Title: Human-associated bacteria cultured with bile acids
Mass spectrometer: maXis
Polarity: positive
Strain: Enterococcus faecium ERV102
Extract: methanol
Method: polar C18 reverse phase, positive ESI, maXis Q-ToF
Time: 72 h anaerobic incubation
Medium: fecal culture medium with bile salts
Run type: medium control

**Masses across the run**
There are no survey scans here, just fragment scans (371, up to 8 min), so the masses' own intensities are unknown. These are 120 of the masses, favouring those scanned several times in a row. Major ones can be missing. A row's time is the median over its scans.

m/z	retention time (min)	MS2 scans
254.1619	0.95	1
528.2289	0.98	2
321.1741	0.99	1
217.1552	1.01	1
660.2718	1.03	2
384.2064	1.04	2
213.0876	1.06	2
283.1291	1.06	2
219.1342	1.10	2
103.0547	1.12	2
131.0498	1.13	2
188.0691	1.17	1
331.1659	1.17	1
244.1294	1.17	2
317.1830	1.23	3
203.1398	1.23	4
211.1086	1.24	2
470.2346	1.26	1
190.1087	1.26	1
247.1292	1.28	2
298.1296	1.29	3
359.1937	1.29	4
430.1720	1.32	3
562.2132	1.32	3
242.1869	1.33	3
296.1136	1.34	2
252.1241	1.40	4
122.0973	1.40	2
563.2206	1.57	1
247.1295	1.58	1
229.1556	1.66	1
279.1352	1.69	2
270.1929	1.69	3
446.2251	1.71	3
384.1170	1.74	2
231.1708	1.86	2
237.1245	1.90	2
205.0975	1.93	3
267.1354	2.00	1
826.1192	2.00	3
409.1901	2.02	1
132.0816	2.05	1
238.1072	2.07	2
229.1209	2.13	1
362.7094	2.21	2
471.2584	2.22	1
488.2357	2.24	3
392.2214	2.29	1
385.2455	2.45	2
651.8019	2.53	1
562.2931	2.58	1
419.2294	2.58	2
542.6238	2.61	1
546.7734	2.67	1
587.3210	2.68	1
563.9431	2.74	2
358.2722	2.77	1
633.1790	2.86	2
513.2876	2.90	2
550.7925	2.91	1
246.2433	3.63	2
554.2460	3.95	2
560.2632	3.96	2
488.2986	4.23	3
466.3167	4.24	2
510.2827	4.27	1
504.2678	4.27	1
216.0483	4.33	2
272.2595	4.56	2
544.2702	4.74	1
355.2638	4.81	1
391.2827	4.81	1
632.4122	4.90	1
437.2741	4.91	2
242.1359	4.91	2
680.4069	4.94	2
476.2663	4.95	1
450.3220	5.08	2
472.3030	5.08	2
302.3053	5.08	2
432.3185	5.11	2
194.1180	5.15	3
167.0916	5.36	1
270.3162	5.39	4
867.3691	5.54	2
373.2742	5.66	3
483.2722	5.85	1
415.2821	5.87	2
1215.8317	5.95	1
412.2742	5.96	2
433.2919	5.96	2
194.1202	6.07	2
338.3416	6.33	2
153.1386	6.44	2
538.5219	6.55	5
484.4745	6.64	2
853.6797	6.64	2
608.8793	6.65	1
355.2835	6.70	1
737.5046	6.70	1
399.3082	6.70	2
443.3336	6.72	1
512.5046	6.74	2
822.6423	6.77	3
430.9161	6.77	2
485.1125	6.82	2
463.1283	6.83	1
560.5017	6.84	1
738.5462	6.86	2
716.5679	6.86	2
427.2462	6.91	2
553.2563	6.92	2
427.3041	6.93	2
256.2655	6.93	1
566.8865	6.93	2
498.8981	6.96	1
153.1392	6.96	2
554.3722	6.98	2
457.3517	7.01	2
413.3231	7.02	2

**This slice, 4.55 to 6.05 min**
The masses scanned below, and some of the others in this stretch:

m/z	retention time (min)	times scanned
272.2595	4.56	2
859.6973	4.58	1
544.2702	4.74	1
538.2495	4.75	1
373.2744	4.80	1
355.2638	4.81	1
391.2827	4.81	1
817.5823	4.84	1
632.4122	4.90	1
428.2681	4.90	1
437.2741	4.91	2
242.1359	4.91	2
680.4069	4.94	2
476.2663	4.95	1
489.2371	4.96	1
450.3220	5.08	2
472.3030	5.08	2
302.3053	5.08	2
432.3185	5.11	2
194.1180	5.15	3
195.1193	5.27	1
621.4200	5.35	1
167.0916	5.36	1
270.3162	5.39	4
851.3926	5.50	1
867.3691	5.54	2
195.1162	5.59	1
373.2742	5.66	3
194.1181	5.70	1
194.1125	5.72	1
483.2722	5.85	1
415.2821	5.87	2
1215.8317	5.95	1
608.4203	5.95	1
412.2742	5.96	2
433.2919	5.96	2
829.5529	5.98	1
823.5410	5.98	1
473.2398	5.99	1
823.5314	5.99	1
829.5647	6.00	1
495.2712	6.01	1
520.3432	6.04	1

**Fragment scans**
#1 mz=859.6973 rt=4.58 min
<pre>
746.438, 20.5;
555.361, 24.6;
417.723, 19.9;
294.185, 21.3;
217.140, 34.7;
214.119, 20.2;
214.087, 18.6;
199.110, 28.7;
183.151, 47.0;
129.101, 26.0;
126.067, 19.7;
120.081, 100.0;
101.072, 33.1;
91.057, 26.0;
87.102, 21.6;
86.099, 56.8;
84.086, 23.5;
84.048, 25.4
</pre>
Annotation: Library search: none. No formula scored well. Fragments with one fitting formula: 120.081 C8H10N+, 101.072 C4H9N2O+. Commonly read as 120.081 (phenylalanine immonium), though other structures fit.

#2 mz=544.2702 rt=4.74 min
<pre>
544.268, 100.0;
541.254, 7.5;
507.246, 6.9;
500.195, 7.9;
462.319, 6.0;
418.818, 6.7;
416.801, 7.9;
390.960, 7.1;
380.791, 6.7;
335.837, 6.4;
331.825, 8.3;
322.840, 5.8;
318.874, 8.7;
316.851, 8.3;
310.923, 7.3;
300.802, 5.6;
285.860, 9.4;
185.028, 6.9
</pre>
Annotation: Ion formula probably C31H39NNaO6+. This scan alone may not settle the call.

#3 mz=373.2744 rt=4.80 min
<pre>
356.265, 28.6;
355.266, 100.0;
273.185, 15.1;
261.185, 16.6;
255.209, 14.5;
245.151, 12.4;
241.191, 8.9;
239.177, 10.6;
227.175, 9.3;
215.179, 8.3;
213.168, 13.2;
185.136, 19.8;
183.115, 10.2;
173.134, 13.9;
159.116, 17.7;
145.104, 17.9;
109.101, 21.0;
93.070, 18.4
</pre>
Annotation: Composition C24H37O3+; not identified further.

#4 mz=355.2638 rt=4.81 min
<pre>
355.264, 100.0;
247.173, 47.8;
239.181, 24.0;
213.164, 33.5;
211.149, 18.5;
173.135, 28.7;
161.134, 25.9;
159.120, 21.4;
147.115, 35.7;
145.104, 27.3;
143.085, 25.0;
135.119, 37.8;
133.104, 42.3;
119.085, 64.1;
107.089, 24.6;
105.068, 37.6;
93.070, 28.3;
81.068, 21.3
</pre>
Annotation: Composition C24H35O2+; not identified further. Much of the strong signal is not assigned to this ion.

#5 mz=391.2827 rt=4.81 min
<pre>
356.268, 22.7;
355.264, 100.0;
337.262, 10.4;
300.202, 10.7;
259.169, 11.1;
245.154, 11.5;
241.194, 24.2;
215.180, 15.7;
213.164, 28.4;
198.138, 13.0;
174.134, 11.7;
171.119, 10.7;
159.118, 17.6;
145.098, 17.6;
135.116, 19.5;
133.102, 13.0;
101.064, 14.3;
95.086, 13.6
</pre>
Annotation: Ion formula probably C24H39O4+. (p = 0.83). Class: Steroids and steroid derivatives.
Peaks: 95.086 = C7H11+; 133.102 = C10H13+; 213.164 = C16H21+; 215.180 = C16H23+; 245.154 = C16H21O2+; 259.169 = C17H23O2+; 355.264 = C24H35O2+ (2 H2O lost)

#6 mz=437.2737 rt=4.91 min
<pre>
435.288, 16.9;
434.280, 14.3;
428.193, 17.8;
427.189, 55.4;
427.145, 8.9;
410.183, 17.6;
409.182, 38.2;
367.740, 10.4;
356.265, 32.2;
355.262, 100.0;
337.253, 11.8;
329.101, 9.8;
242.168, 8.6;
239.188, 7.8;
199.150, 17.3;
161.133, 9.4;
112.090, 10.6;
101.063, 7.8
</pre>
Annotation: Ion formula probably C25H41O4S+. This scan alone may not settle the call. Much of the strong signal is not assigned to this ion.

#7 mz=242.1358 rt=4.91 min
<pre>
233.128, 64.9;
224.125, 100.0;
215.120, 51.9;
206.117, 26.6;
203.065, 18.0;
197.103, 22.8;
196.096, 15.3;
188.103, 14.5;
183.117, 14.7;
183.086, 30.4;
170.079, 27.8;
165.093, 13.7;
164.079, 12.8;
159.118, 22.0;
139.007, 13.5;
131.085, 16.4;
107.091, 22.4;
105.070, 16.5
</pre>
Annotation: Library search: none. No formula scored well. Losses from the precursor: H2O to 224.125.

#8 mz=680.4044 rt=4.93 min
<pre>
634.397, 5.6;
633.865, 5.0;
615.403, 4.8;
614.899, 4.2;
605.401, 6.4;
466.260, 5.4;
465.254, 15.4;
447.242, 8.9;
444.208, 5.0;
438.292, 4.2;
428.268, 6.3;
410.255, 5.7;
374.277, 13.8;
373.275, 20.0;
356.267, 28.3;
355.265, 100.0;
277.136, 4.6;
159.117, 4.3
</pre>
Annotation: Ion formula probably C36H58NO11+. This scan alone may not settle the call. (p = 0.70).
Peaks: 159.117 = C12H15+; 355.265 = C24H35O2+; 373.275 = C24H37O3+; 410.255 = C22H36NO6+; 634.397 = C35H56NO9+ (CH2O2 lost)

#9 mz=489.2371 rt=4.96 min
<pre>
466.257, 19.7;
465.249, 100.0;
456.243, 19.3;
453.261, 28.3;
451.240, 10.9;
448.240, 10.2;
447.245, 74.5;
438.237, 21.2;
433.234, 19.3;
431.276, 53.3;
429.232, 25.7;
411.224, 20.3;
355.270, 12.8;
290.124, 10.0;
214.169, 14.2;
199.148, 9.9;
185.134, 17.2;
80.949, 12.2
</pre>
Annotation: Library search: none. No formula scored well. Losses from the precursor: HCl to 453.261.

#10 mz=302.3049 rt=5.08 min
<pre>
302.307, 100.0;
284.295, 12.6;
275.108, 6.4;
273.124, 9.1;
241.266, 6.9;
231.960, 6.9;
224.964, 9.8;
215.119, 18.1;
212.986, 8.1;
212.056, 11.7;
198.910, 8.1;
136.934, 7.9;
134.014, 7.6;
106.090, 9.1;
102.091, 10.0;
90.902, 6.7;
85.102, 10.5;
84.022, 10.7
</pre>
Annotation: Ion formula probably C18H40NO2+.

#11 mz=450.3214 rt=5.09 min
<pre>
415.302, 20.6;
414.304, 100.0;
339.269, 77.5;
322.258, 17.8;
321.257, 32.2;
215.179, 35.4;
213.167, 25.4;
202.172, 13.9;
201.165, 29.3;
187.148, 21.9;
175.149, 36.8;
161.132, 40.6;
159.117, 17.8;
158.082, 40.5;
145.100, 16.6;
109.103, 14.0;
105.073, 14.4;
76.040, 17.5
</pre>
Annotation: Composition C26H44NO5+; not identified further. (p = 1.00). Class: Steroids and steroid derivatives.
Peaks: 145.100 = C11H13+; 158.082 = C7H12NO3+; 159.117 = C12H15+; 161.132 = C12H17+; 175.149 = C13H19+; 187.148 = C14H19+; 201.165 = C15H21+; 202.172 = C15H22+•; 215.179 = C16H23+; 321.257 = C24H33+; 322.258 = C16H36NO5+; 339.269 = C24H35O+

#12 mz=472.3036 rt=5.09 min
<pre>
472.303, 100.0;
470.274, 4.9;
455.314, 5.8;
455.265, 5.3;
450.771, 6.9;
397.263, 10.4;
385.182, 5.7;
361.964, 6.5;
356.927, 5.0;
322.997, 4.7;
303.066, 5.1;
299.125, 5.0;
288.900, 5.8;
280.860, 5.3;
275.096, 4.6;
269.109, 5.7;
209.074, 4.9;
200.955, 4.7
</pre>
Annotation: Composition C26H43NNaO5+; not identified further. This scan alone may not settle the call.

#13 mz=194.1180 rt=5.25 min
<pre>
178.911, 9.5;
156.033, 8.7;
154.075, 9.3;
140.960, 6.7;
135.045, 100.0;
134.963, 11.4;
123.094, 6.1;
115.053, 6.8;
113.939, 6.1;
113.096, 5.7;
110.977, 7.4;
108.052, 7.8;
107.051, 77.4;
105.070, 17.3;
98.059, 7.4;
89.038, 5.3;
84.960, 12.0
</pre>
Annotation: Composition C11H16NO2+; not identified further. This scan alone may not settle the call. (p = 0.95).
Peaks: 89.038 = C7H5+; 98.059 = C5H8NO+ (C6H8O lost); 105.070 = C8H9+ (C3H7NO2 lost); 113.096 = C7H13O+ (C4H3NO lost); 135.045 = C8H7O2+ (C3H9N lost)

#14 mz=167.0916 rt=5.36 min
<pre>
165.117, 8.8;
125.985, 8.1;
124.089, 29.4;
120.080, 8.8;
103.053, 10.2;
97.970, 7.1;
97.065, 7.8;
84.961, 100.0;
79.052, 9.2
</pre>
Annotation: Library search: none. No formula scored well. Fragments with one fitting formula: 120.080 C8H10N+.

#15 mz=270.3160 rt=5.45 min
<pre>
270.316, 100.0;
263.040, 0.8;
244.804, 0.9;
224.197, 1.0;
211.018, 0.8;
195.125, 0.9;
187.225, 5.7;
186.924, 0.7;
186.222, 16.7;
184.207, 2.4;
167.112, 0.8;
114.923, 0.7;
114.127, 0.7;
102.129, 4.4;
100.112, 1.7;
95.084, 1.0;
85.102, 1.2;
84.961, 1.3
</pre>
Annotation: Composition C18H40N+; not identified further. This scan alone may not settle the call. (p = 0.98).
Peaks: 85.102 = C6H13+; 100.112 = C6H14N+; 114.127 = C7H16N+; 184.207 = C12H26N+ (C6H14 lost); 186.222 = C12H28N+ (C6H12 lost); 270.316 = C18H40N+ precursor

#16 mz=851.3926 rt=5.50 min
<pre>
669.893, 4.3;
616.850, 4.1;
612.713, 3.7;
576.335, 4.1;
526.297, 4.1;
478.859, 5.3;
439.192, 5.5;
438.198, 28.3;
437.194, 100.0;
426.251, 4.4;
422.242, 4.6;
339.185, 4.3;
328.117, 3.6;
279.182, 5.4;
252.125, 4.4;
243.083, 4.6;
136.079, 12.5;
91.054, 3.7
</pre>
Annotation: Ion formula probably C48H60NaO12+. This scan alone may not settle the call. (p = 0.71).
Peaks: 243.083 = C9H16NaO6+

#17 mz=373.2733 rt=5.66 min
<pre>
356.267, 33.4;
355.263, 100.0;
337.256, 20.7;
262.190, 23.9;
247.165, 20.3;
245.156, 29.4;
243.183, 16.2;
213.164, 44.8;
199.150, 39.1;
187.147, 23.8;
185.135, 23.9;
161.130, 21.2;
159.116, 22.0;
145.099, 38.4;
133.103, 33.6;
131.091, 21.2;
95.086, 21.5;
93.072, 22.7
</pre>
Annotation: Composition C24H37O3+; not identified further.

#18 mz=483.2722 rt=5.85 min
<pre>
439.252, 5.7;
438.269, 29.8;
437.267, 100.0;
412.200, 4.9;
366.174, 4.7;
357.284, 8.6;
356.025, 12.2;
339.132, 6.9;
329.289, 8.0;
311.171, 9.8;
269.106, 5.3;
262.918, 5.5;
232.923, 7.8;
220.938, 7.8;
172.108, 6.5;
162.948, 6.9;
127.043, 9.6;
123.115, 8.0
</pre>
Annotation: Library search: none. No formula scored well. Losses from the precursor: CH2O2 to 437.267. Fragments with one fitting formula: 172.108 C7H14N3O2+.

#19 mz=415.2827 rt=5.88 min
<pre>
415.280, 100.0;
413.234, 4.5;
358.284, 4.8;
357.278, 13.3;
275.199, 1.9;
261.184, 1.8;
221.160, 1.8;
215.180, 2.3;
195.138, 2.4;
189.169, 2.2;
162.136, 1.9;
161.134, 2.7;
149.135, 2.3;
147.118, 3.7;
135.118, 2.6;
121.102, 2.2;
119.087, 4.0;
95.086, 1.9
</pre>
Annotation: [M+Na]+ of C24H40O4; probably Deoxycholic acid, CC(CCC(=O)O)C1CCC2C3CCC4CC(O)CCC4(C)C3CC(O)C12C or a near isomer. (p = 0.80). Class: Steroids and steroid derivatives. This scan alone may not settle the call.
Ranked candidates for C24H40O4 [M+Na]+: 43% Deoxycholic acid, CC(CCC(=O)O)C1CCC2C3CCC4CC(O)CCC4(C)C3CC(O)C12C; 8% CC(CCC(=O)O)C1CCC2C3CCC4CC(O)CCC4(C)C3C(O)CC12C; 6% CC(CCC(=O)O)C1CC(O)C2C3CCC4CC(O)CCC4(C)C3CCC12C; 5% 3beta,4beta-Dihydroxy-5beta-cholan-24-oic acid, CC(CCC(=O)O)C1CCC2C3CCC4C(O)C(O)CCC4(C)C3CCC12C; 5% CC(CCC(=O)O)C1CCC2C3CCC4(O)CC(O)CCC4(C)C3CCC12C; 33% not listed
Peaks: 95.086 = C7H11+; 121.102 = C9H13+; 195.138 = C12H19O2+; 215.180 = C16H23+; 415.280 = C24H40NaO4+ precursor

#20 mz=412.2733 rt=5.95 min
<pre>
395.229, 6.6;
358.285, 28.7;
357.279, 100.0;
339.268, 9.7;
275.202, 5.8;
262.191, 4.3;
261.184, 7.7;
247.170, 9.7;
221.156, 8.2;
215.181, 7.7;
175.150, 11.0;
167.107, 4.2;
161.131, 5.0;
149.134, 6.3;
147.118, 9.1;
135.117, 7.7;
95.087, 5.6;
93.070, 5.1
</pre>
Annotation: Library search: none. No formula scored well. Fragments with one fitting formula: 147.118 C11H15+, 135.117 C10H15+, 93.070 C7H9+.

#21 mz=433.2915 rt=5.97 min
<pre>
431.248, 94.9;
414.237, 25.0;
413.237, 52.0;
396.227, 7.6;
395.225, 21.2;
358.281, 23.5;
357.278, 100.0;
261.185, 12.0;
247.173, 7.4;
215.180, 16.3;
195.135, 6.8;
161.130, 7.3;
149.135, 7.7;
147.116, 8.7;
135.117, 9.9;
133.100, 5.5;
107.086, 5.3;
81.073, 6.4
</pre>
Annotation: Composition C24H42NaO5+; not identified further. Another ion of the same compound would help confirm this. Much of the strong signal is not assigned to this ion.

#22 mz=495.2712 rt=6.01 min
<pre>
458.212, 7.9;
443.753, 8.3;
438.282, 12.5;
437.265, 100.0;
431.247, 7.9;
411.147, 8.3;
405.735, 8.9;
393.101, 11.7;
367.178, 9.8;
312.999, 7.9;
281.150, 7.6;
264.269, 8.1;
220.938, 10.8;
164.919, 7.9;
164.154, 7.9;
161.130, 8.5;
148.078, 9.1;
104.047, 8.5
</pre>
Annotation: Ion formula probably C28H40NaO6+. (p = 0.59).
Peaks: 281.150 = C17H22NaO2+; 437.265 = C26H38NaO4+ (C2H2O2 lost)

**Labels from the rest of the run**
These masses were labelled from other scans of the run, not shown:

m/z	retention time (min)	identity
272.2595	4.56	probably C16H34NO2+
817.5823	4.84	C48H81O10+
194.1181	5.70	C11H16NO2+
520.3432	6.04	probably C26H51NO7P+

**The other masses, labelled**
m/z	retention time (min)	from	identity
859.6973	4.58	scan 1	no label
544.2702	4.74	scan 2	tentatively C31H39NNaO6+
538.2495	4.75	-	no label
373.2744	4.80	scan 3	probably C24H37O3+
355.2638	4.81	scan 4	probably C24H35O2+ (the spectrum may be mixed)
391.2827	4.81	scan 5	tentatively C24H39O4+
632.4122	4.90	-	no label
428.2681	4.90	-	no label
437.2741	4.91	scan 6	tentatively C25H41O4S+ (the spectrum may be mixed)
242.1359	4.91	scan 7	no label
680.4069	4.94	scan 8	tentatively C36H58NO11+
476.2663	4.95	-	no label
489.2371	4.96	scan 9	no label
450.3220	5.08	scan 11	C26H44NO5+
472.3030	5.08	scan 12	probably C26H43NNaO5+
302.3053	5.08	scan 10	tentatively C18H40NO2+
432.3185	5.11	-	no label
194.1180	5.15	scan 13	probably C11H16NO2+
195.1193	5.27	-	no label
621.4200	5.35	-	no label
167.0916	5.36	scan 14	no label
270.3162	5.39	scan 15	probably C18H40N+
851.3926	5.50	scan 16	tentatively C48H60NaO12+
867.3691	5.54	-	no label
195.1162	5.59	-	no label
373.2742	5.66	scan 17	probably C24H37O3+
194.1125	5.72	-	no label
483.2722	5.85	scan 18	no label
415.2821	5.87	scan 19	likely Deoxycholic acid or an isomer, C24H40O4 [M+Na]+
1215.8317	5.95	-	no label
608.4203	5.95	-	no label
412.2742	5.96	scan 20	no label
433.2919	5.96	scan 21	probably C24H42NaO5+ (the spectrum may be mixed)
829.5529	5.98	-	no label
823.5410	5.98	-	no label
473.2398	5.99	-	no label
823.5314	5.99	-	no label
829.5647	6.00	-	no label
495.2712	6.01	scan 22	tentatively C28H40NaO6+